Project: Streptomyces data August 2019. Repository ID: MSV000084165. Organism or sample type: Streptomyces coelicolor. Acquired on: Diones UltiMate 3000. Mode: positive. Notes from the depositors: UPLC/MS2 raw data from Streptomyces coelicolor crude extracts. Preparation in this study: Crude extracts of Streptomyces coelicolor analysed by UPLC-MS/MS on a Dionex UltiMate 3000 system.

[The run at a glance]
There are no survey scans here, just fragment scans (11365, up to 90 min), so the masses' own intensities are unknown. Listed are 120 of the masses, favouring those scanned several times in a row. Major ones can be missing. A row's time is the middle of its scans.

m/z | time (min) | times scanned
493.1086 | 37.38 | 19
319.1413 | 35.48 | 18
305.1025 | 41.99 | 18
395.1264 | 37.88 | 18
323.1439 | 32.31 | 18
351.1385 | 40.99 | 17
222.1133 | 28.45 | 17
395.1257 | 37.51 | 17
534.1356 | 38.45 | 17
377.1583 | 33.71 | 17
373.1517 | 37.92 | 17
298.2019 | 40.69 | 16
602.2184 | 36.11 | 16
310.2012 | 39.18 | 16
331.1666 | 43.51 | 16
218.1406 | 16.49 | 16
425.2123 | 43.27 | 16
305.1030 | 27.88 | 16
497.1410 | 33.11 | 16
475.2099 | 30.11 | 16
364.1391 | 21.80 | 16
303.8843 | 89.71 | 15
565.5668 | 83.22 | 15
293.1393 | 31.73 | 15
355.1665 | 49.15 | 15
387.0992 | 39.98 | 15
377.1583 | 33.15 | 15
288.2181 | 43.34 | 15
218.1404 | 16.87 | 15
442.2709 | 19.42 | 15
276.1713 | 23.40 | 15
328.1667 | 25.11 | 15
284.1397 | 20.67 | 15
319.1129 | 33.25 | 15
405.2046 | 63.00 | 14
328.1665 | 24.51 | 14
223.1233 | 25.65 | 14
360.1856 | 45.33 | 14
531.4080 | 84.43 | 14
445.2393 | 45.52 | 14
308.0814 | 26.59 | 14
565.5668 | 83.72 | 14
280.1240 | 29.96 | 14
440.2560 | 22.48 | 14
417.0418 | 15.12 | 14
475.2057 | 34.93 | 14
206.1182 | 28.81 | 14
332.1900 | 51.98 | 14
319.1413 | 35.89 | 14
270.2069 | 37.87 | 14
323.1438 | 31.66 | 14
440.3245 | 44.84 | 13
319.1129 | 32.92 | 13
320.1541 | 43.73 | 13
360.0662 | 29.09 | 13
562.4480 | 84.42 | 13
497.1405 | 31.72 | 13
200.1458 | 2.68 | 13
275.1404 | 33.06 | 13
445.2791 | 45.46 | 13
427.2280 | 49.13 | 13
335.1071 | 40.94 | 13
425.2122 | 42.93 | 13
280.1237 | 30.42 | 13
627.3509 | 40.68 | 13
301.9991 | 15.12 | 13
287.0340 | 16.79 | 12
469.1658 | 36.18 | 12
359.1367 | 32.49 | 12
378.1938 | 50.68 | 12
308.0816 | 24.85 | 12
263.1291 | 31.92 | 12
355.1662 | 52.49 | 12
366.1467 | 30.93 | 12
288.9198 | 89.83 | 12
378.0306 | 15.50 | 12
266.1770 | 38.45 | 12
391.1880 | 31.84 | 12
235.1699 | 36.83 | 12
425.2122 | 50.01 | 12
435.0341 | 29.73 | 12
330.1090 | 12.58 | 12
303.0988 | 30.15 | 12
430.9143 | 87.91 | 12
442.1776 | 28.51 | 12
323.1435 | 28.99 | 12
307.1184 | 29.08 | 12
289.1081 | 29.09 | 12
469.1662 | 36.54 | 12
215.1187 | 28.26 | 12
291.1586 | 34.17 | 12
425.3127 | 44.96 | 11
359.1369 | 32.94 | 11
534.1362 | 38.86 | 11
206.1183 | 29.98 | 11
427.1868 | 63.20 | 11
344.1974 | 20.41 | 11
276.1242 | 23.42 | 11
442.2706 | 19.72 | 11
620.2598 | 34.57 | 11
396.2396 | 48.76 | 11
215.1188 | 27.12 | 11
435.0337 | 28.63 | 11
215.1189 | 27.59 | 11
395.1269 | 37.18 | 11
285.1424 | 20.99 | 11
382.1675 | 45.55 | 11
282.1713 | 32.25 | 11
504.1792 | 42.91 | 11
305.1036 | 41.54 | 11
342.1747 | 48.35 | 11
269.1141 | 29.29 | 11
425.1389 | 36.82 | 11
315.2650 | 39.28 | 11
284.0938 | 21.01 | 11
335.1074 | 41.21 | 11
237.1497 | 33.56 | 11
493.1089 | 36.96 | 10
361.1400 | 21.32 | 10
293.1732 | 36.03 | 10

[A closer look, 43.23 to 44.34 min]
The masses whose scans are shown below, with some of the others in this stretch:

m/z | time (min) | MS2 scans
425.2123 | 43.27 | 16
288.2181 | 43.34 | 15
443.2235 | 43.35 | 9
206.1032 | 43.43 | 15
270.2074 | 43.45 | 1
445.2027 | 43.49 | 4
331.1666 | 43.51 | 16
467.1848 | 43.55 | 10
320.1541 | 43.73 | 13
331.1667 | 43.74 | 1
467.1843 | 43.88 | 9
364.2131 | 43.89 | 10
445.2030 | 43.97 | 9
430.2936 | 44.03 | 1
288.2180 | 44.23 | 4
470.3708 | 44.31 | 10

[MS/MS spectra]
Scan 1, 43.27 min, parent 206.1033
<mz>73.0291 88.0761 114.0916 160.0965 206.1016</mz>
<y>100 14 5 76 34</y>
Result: C8H16NO5+; most likely C8H15NO5 as [M+H]+. No structure assigned. (p = 0.89). Likely class: Carboxylic acids and derivatives.
Peak formulas, by exact mass: 206.1016: C8H16NO5+ precursor; 160.0965: C7H14NO3+ loss of CH2O2; 114.0916: C6H12NO+ loss of C2H4O4; 88.0761: C4H10NO+ loss of C4H6O4; 73.0291: C3H5O2+ loss of C5H11NO3
Chance of each structure for C8H15NO5 [M+H]+: 12% O=COCCN(CCO)CCOC=O (in silico); 88% not listed

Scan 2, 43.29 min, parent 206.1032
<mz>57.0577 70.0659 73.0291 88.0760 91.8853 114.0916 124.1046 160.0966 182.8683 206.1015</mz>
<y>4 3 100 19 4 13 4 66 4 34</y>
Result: C8H16NO5+; most likely C8H15NO5 as [M+H]+. No structure assigned. (p = 0.89). Likely class: Carboxylic acids and derivatives.
Peak formulas, by exact mass: 206.1015: C8H16NO5+ precursor; 160.0966: C7H14NO3+ loss of CH2O2; 114.0916: C6H12NO+ loss of C2H4O4; 88.0760: C4H10NO+ loss of C4H6O4; 73.0291: C3H5O2+ loss of C5H11NO3
Chance of each structure for C8H15NO5 [M+H]+: 12% O=COCCN(CCO)CCOC=O (in silico); 88% not listed

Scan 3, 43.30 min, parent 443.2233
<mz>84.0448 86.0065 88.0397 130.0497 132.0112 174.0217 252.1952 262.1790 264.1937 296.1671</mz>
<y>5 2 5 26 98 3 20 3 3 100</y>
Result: Tentative formulas, best first: C21H35N2O6S+ 0.10. Low-mass fragments fit 130.0497 C5H8NO3+, 88.0397 C3H6NO2+, 84.0448 C4H6NO+.

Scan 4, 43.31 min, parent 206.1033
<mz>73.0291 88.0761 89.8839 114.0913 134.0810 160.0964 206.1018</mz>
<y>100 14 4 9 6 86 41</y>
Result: C8H16NO5+; most likely C8H15NO5 as [M+H]+. No structure assigned. (p = 0.89). Likely class: Carboxylic acids and derivatives.
Peak formulas, by exact mass: 206.1018: C8H16NO5+ precursor; 160.0964: C7H14NO3+ loss of CH2O2; 134.0810: C5H12NO3+ loss of C3H4O2; 114.0913: C6H12NO+ loss of C2H4O4; 88.0761: C4H10NO+ loss of C4H6O4; 73.0291: C3H5O2+ loss of C5H11NO3
Chance of each structure for C8H15NO5 [M+H]+: 12% O=COCCN(CCO)CCOC=O (in silico); 88% not listed

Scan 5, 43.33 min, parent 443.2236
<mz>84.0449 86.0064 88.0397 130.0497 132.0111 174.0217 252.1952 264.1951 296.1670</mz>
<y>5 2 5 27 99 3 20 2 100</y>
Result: Tentative formulas, best first: C21H35N2O6S+ 0.08. Low-mass fragments fit 130.0497 C5H8NO3+, 84.0449 C4H6NO+.

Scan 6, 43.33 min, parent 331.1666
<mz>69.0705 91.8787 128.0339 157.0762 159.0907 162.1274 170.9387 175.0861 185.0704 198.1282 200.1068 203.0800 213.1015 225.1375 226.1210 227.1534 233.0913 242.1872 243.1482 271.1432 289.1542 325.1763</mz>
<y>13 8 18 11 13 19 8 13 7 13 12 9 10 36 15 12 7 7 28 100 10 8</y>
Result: C18H23N2O4+; most likely C18H22N2O4 as [M+H]+. No structure assigned. (p = 0.94).
Peak formulas, by exact mass: 289.1542: C16H21N2O3+ loss of C2H2O; 271.1432: C16H19N2O2+ loss of C2H4O2; 243.1482: C15H19N2O+ loss of C3H4O3; 233.0913: C12H13N2O3+ loss of C6H10O; 227.1534: C15H19N2+ loss of C3H4O4; 226.1210: C15H16NO+ loss of C3H7NO3; 225.1375: C15H17N2+ loss of C3H6O4; 213.1015: C13H13N2O+ loss of C5H10O3; 203.0800: C11H11N2O2+ loss of C7H12O2; 200.1068: C13H14NO+ loss of C5H9NO3; 198.1282: C14H16N+ loss of C4H7NO4; 185.0704: C11H9N2O+ loss of C7H14O3; 175.0861: C10H11N2O+ loss of C8H12O3; 162.1274: C11H16N+ loss of C7H7NO4; 159.0907: C10H11N2+ loss of C8H12O4; 157.0762: C10H9N2+ loss of C8H14O4; 128.0339: C5H6NO3+; 69.0705: C5H9+

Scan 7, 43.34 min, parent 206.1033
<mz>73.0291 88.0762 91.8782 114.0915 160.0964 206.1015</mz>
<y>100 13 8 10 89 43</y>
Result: C8H16NO5+; most likely C8H15NO5 as [M+H]+. No structure assigned. (p = 0.89). Likely class: Carboxylic acids and derivatives.
Peak formulas, by exact mass: 206.1015: C8H16NO5+ precursor; 160.0964: C7H14NO3+ loss of CH2O2; 114.0915: C6H12NO+ loss of C2H4O4; 88.0762: C4H10NO+ loss of C4H6O4; 73.0291: C3H5O2+ loss of C5H11NO3
Chance of each structure for C8H15NO5 [M+H]+: 12% O=COCCN(CCO)CCOC=O (in silico); 88% not listed

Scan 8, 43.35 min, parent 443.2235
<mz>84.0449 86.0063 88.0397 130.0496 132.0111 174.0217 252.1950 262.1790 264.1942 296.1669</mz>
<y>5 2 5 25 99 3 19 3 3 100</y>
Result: Tentative formulas, best first: C21H35N2O6S+ 0.11.

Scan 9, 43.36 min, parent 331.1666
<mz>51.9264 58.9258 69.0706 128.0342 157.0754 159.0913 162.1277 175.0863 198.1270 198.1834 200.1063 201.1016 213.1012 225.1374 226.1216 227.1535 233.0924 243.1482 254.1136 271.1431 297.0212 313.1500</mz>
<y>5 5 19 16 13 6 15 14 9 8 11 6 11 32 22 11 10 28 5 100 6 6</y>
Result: C18H23N2O4+; most likely C18H22N2O4 as [M+H]+. No structure assigned. (p = 0.96).
Peak formulas, by exact mass: 271.1431: C16H19N2O2+ loss of C2H4O2; 243.1482: C15H19N2O+ loss of C3H4O3; 233.0924: C12H13N2O3+ loss of C6H10O; 227.1535: C15H19N2+ loss of C3H4O4; 226.1216: C15H16NO+ loss of C3H7NO3; 225.1374: C15H17N2+ loss of C3H6O4; 213.1012: C13H13N2O+ loss of C5H10O3; 201.1016: C12H13N2O+ loss of C6H10O3; 200.1063: C13H14NO+ loss of C5H9NO3; 198.1270: C14H16N+ loss of C4H7NO4; 175.0863: C10H11N2O+ loss of C8H12O3; 162.1277: C11H16N+ loss of C7H7NO4; 159.0913: C10H11N2+ loss of C8H12O4; 157.0754: C10H9N2+ loss of C8H14O4; 128.0342: C5H6NO3+; 69.0706: C5H9+

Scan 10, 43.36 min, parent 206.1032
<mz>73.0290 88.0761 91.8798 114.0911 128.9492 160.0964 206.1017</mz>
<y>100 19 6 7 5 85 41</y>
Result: C8H16NO5+; most likely C8H15NO5 as [M+H]+. No structure assigned. (p = 0.89). Likely class: Carboxylic acids and derivatives.
Peak formulas, by exact mass: 206.1017: C8H16NO5+ precursor; 160.0964: C7H14NO3+ loss of CH2O2; 114.0911: C6H12NO+ loss of C2H4O4; 88.0761: C4H10NO+ loss of C4H6O4; 73.0290: C3H5O2+ loss of C5H11NO3
Chance of each structure for C8H15NO5 [M+H]+: 12% O=COCCN(CCO)CCOC=O (in silico); 88% not listed

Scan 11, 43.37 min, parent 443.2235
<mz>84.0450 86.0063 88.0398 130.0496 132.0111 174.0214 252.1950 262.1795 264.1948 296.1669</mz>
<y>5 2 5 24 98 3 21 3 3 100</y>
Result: Tentative formulas, best first: C21H35N2O6S+ 0.11.

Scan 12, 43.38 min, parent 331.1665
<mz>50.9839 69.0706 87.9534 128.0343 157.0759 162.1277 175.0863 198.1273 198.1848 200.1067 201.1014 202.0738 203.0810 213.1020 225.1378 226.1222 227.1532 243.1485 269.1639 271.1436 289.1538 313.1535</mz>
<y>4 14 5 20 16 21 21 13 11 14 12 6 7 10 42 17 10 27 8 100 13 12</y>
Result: C18H23N2O4+; most likely C18H22N2O4 as [M+H]+. No structure assigned. (p = 0.96).
Peak formulas, by exact mass: 313.1535: C18H21N2O3+ loss of H2O; 289.1538: C16H21N2O3+ loss of C2H2O; 271.1436: C16H19N2O2+ loss of C2H4O2; 269.1639: C17H21N2O+ loss of CH2O3; 243.1485: C15H19N2O+ loss of C3H4O3; 227.1532: C15H19N2+ loss of C3H4O4; 226.1222: C15H16NO+ loss of C3H7NO3; 225.1378: C15H17N2+ loss of C3H6O4; 213.1020: C13H13N2O+ loss of C5H10O3; 203.0810: C11H11N2O2+ loss of C7H12O2; 201.1014: C12H13N2O+ loss of C6H10O3; 200.1067: C13H14NO+ loss of C5H9NO3; 198.1273: C14H16N+ loss of C4H7NO4; 175.0863: C10H11N2O+ loss of C8H12O3; 162.1277: C11H16N+ loss of C7H7NO4; 157.0759: C10H9N2+ loss of C8H14O4; 128.0343: C5H6NO3+; 69.0706: C5H9+

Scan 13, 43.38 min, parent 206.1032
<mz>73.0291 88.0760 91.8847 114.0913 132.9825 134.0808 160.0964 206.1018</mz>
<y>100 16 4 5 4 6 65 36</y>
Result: C8H16NO5+; most likely C8H15NO5 as [M+H]+. No structure assigned. (p = 0.89). Likely class: Carboxylic acids and derivatives.
Peak formulas, by exact mass: 206.1018: C8H16NO5+ precursor; 160.0964: C7H14NO3+ loss of CH2O2; 134.0808: C5H12NO3+ loss of C3H4O2; 114.0913: C6H12NO+ loss of C2H4O4; 88.0760: C4H10NO+ loss of C4H6O4; 73.0291: C3H5O2+ loss of C5H11NO3
Chance of each structure for C8H15NO5 [M+H]+: 12% O=COCCN(CCO)CCOC=O (in silico); 88% not listed

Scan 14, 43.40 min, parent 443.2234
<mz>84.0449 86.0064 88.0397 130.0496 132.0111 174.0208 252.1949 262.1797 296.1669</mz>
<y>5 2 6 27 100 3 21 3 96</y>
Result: Tentative formulas, best first: C21H35N2O6S+ 0.12. Low-mass fragments fit 130.0496 C5H8NO3+, 88.0397 C3H6NO2+, 84.0449 C4H6NO+.

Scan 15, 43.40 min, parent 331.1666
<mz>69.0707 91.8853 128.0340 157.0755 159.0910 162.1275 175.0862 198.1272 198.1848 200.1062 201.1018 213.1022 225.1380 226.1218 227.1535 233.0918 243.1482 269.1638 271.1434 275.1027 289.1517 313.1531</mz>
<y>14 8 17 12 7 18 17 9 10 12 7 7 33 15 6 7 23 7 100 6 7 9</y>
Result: C18H23N2O4+; most likely C18H22N2O4 as [M+H]+. No structure assigned. (p = 0.96).
Peak formulas, by exact mass: 313.1531: C18H21N2O3+ loss of H2O; 289.1517: C16H21N2O3+ loss of C2H2O; 275.1027: C14H15N2O4+ loss of C4H8; 271.1434: C16H19N2O2+ loss of C2H4O2; 269.1638: C17H21N2O+ loss of CH2O3; 243.1482: C15H19N2O+ loss of C3H4O3; 233.0918: C12H13N2O3+ loss of C6H10O; 227.1535: C15H19N2+ loss of C3H4O4; 226.1218: C15H16NO+ loss of C3H7NO3; 225.1380: C15H17N2+ loss of C3H6O4; 213.1022: C13H13N2O+ loss of C5H10O3; 201.1018: C12H13N2O+ loss of C6H10O3; 200.1062: C13H14NO+ loss of C5H9NO3; 198.1272: C14H16N+ loss of C4H7NO4; 175.0862: C10H11N2O+ loss of C8H12O3; 162.1275: C11H16N+ loss of C7H7NO4; 159.0910: C10H11N2+ loss of C8H12O4; 157.0755: C10H9N2+ loss of C8H14O4; 128.0340: C5H6NO3+; 69.0707: C5H9+

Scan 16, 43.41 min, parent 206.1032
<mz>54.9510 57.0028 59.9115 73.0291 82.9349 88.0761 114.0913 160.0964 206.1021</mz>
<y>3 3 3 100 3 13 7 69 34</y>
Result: C8H16NO5+; most likely C8H15NO5 as [M+H]+. No structure assigned. (p = 0.89). Likely class: Carboxylic acids and derivatives.
Peak formulas, by exact mass: 206.1021: C8H16NO5+ precursor; 160.0964: C7H14NO3+ loss of CH2O2; 114.0913: C6H12NO+ loss of C2H4O4; 88.0761: C4H10NO+ loss of C4H6O4; 73.0291: C3H5O2+ loss of C5H11NO3
Chance of each structure for C8H15NO5 [M+H]+: 12% O=COCCN(CCO)CCOC=O (in silico); 88% not listed

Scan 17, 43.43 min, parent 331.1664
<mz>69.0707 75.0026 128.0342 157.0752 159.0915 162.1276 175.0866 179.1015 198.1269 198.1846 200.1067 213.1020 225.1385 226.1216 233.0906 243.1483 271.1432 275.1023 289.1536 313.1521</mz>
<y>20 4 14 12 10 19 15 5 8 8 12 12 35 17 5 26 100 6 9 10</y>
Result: C18H23N2O4+; most likely C18H22N2O4 as [M+H]+. No structure assigned. (p = 0.96).
Peak formulas, by exact mass: 313.1521: C18H21N2O3+ loss of H2O; 289.1536: C16H21N2O3+ loss of C2H2O; 275.1023: C14H15N2O4+ loss of C4H8; 271.1432: C16H19N2O2+ loss of C2H4O2; 243.1483: C15H19N2O+ loss of C3H4O3; 233.0906: C12H13N2O3+ loss of C6H10O; 226.1216: C15H16NO+ loss of C3H7NO3; 225.1385: C15H17N2+ loss of C3H6O4; 213.1020: C13H13N2O+ loss of C5H10O3; 200.1067: C13H14NO+ loss of C5H9NO3; 198.1269: C14H16N+ loss of C4H7NO4; 179.1015: C6H15N2O4+ loss of C12H8; 175.0866: C10H11N2O+ loss of C8H12O3; 162.1276: C11H16N+ loss of C7H7NO4; 159.0915: C10H11N2+ loss of C8H12O4; 157.0752: C10H9N2+ loss of C8H14O4; 128.0342: C5H6NO3+; 69.0707: C5H9+

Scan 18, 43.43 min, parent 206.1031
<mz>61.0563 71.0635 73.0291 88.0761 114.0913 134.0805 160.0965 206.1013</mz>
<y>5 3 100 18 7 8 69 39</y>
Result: C8H16NO5+; most likely C8H15NO5 as [M+H]+. No structure assigned. (p = 0.89). Likely class: Carboxylic acids and derivatives.
Peak formulas, by exact mass: 206.1013: C8H16NO5+ precursor; 160.0965: C7H14NO3+ loss of CH2O2; 134.0805: C5H12NO3+ loss of C3H4O2; 114.0913: C6H12NO+ loss of C2H4O4; 88.0761: C4H10NO+ loss of C4H6O4; 73.0291: C3H5O2+ loss of C5H11NO3
Chance of each structure for C8H15NO5 [M+H]+: 12% O=COCCN(CCO)CCOC=O (in silico); 88% not listed

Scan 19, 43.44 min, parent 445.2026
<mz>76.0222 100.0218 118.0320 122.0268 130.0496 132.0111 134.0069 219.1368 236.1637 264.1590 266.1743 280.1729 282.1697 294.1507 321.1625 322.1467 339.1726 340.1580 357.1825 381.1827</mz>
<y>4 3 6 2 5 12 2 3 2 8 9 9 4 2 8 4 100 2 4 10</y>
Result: Ion formula probably C20H33N2O7S+. (p = 0.53).
Peak formulas, by exact mass: 381.1827: C19H29N2O4S+ loss of CH2O2 + H2O; 322.1467: C17H24NO3S+ loss of C3H9NO4; 266.1743: C15H24NO3+ loss of C5H9NO4S; 264.1590: C15H22NO3+ loss of C5H11NO4S; 132.0111: C4H6NO2S+; 130.0496: C5H8NO3+; 118.0320: C4H8NOS+

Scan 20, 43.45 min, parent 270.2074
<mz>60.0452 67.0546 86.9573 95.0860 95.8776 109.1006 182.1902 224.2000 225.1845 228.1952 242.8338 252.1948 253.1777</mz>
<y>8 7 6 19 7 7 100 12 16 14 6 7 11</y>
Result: C15H28NO3+; most likely C15H27NO3 as [M+H]+. No structure assigned. (p = 0.98). Likely class: Carboxylic acids and derivatives.
Peak formulas, by exact mass: 253.1777: C15H25O3+ loss of NH3; 252.1948: C15H26NO2+ loss of H2O; 228.1952: C13H26NO2+ loss of C2H2O; 225.1845: C14H25O2+ loss of CH3NO; 224.2000: C14H26NO+ loss of CH2O2; 182.1902: C12H24N+ loss of C3H4O3; 109.1006: C8H13+ loss of C7H15NO3; 95.0860: C7H11+ loss of C8H17NO3; 67.0546: C5H7+; 60.0452: C2H6NO+
Chance of each structure for C15H27NO3 [M+H]+: 31% 1-acetamidocyclododecane-1-carboxylic acid, CC(=O)NC1(C(=O)O)CCCCCCCCCCC1; 6% CCCCCCCCC=CCC(NC(C)=O)C(=O)O (in silico); 63% not listed

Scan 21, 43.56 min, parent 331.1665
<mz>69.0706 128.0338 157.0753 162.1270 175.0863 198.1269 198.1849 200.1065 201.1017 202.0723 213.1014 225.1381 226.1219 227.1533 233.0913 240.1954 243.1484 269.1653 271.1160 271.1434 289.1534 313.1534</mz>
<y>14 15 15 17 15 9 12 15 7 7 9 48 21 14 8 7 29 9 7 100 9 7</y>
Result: C18H23N2O4+; most likely C18H22N2O4 as [M+H]+. No structure assigned. (p = 0.96).
Peak formulas, by exact mass: 313.1534: C18H21N2O3+ loss of H2O; 289.1534: C16H21N2O3+ loss of C2H2O; 271.1434: C16H19N2O2+ loss of C2H4O2; 269.1653: C17H21N2O+ loss of CH2O3; 243.1484: C15H19N2O+ loss of C3H4O3; 233.0913: C12H13N2O3+ loss of C6H10O; 227.1533: C15H19N2+ loss of C3H4O4; 226.1219: C15H16NO+ loss of C3H7NO3; 225.1381: C15H17N2+ loss of C3H6O4; 213.1014: C13H13N2O+ loss of C5H10O3; 201.1017: C12H13N2O+ loss of C6H10O3; 200.1065: C13H14NO+ loss of C5H9NO3; 198.1269: C14H16N+ loss of C4H7NO4; 175.0863: C10H11N2O+ loss of C8H12O3; 162.1270: C11H16N+ loss of C7H7NO4; 157.0753: C10H9N2+ loss of C8H14O4; 128.0338: C5H6NO3+; 69.0706: C5H9+

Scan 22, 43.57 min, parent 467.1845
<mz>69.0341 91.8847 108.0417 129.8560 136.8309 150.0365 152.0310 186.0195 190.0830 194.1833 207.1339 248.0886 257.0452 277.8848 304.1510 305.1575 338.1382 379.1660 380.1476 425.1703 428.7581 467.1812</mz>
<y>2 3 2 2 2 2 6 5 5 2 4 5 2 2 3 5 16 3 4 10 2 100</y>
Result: Ion formula probably C20H32N2NaO7S+. (p = 0.69).
Peak formulas, by exact mass: 467.1812: C20H32N2NaO7S+ precursor; 425.1703: C18H30N2NaO6S+ loss of C2H2O; 338.1382: C15H25NNaO4S+ loss of C5H7NO3; 304.1510: C15H23NNaO4+ loss of C5H9NO3S; 248.0886: C11H15NNaO4+; 190.0830: C9H13NNaO2+; 152.0310: C5H7NNaO3+; 150.0365: C8H8NS+; 108.0417: C4H7NNaO+; 69.0341: C4H5O+

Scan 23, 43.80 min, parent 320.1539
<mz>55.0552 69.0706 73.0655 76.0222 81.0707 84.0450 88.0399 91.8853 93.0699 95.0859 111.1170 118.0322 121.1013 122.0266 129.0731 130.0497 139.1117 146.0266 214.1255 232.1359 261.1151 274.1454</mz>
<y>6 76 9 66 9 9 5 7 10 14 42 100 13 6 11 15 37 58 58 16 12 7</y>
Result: C14H26NO5S+; most likely C14H25NO5S as [M+H]+. No structure assigned. (p = 1.00). Likely class: Carboxylic acids and derivatives.
Peak formulas, by exact mass: 274.1454: C13H24NO3S+ loss of CH2O2; 261.1151: C12H21O4S+ loss of C2H5NO; 232.1359: C11H22NO2S+ loss of C3H4O3; 214.1255: C11H20NOS+ loss of C3H6O4; 146.0266: C5H8NO2S+ loss of C9H18O3; 139.1117: C9H15O+ loss of C5H11NO4S; 130.0497: C5H8NO3+ loss of C9H18O2S; 129.0731: C7H13S+ loss of C7H13NO5; 122.0266: C3H8NO2S+ loss of C11H18O3; 121.1013: C9H13+ loss of C5H13NO5S; 118.0322: C4H8NOS+; 111.1170: C8H15+; 95.0859: C7H11+; 93.0699: C7H9+; 88.0399: C3H6NO2+; 84.0450: C4H6NO+; 81.0707: C6H9+; 76.0222: C2H6NS+; 73.0655: C4H9O+; 69.0706: C5H9+; 55.0552: C4H7+
Chance of each structure for C14H25NO5S [M+H]+: 15% CCCCCC1OC(O)CC1SCC(NC(C)=O)C(=O)O; 4% CCCCCC(O)C(CC=O)SCC(NC(C)=O)C(=O)O; 4% CCCCCCC(CC(=O)O)SCC(NC(C)=O)C(=O)O (in silico); 77% not listed

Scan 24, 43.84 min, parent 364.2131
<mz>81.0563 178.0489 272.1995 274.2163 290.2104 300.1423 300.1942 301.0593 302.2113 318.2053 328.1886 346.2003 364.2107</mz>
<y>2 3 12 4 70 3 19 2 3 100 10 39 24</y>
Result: C20H30NO5+; most likely C20H29NO5 as [M+H]+. No structure assigned. (p = 0.90).
Peak formulas, by exact mass: 364.2107: C20H30NO5+ precursor; 346.2003: C20H28NO4+ loss of H2O; 328.1886: C20H26NO3+ loss of 2 H2O; 318.2053: C19H28NO3+ loss of CH2O2; 300.1942: C19H26NO2+ loss of CH2O2 + H2O; 290.2104: C18H28NO2+ loss of C2H2O3; 272.1995: C18H26NO+ loss of C2H4O4
Chance of each structure for C20H29NO5 [M+H]+: 16% CCCCCCCCCCCC1=C(O)C(=O)C2=C(NC(C(=O)O)C2)C1=O (in silico); 84% not listed

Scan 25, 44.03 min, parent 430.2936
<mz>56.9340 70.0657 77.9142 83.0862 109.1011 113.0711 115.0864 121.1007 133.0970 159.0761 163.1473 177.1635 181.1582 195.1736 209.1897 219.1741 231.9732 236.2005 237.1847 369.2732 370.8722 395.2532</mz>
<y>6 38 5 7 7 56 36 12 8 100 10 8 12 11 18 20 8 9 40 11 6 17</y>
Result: Formula only (level 4): C21H39N3O6, [M+H]+.
Peak formulas, by exact mass: 395.2532: C21H35N2O5+ loss of H2O + NH3; 369.2732: C20H37N2O4+ loss of CH3NO2; 237.1847: C15H25O2+ loss of C6H15N3O4; 236.2005: C15H26NO+ loss of C6H14N2O5; 219.1741: C15H23O+; 209.1897: C14H25O+; 195.1736: C13H23O+; 181.1582: C12H21O+; 177.1635: C13H21+; 163.1473: C12H19+; 159.0761: C6H11N2O3+; 133.0970: C5H13N2O2+; 121.1007: C9H13+; 115.0864: C5H11N2O+; 113.0711: C5H9N2O+; 109.1011: C8H13+; 83.0862: C6H11+; 70.0657: C4H8N+

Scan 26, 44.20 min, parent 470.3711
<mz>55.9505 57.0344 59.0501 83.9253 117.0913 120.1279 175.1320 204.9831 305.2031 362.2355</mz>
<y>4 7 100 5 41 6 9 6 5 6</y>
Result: C23H52NO8+; most likely C23H48O8 as [M+NH4]+. No structure assigned. (p = 0.95). Likely class: Organooxygen compounds.
Peak formulas, by exact mass: 175.1320: C9H19O3+; 117.0913: C6H13O2+; 59.0501: C3H7O+; 57.0344: C3H5O+
Chance of each structure for C23H48O8 [M+NH4]+: 19% CCOCC(C)OCC(C)OCC(C)OCC(C)OCC(C)OCC(C)OCC(C)O; 18% CCOC(C)COC(C)COC(C)COC(C)COC(C)COC(C)COC(C)CO; 63% not listed

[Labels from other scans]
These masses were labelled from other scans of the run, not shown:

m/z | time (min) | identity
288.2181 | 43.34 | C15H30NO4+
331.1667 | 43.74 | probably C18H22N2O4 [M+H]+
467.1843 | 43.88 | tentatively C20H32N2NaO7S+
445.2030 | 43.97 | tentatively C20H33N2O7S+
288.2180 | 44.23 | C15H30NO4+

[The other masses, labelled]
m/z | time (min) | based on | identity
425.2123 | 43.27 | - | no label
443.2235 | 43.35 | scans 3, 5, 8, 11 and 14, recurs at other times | no label (perhaps background, or a peak's tail)
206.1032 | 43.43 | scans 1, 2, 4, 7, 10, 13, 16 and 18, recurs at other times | probably C8H15NO5 [M+H]+ (perhaps background, or a peak's tail)
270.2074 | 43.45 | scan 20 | probably C15H27NO3 [M+H]+
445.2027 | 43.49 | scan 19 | tentatively C20H33N2O7S+
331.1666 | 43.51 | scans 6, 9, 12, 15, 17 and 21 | probably C18H22N2O4 [M+H]+
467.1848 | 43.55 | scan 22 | tentatively C20H32N2NaO7S+
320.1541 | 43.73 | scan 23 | probably C14H25NO5S [M+H]+
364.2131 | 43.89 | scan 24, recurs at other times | probably C20H29NO5 [M+H]+ (perhaps background, or a peak's tail)
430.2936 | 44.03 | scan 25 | probably C21H39N3O6 [M+H]+
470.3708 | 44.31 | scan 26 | probably C23H48O8 [M+NH4]+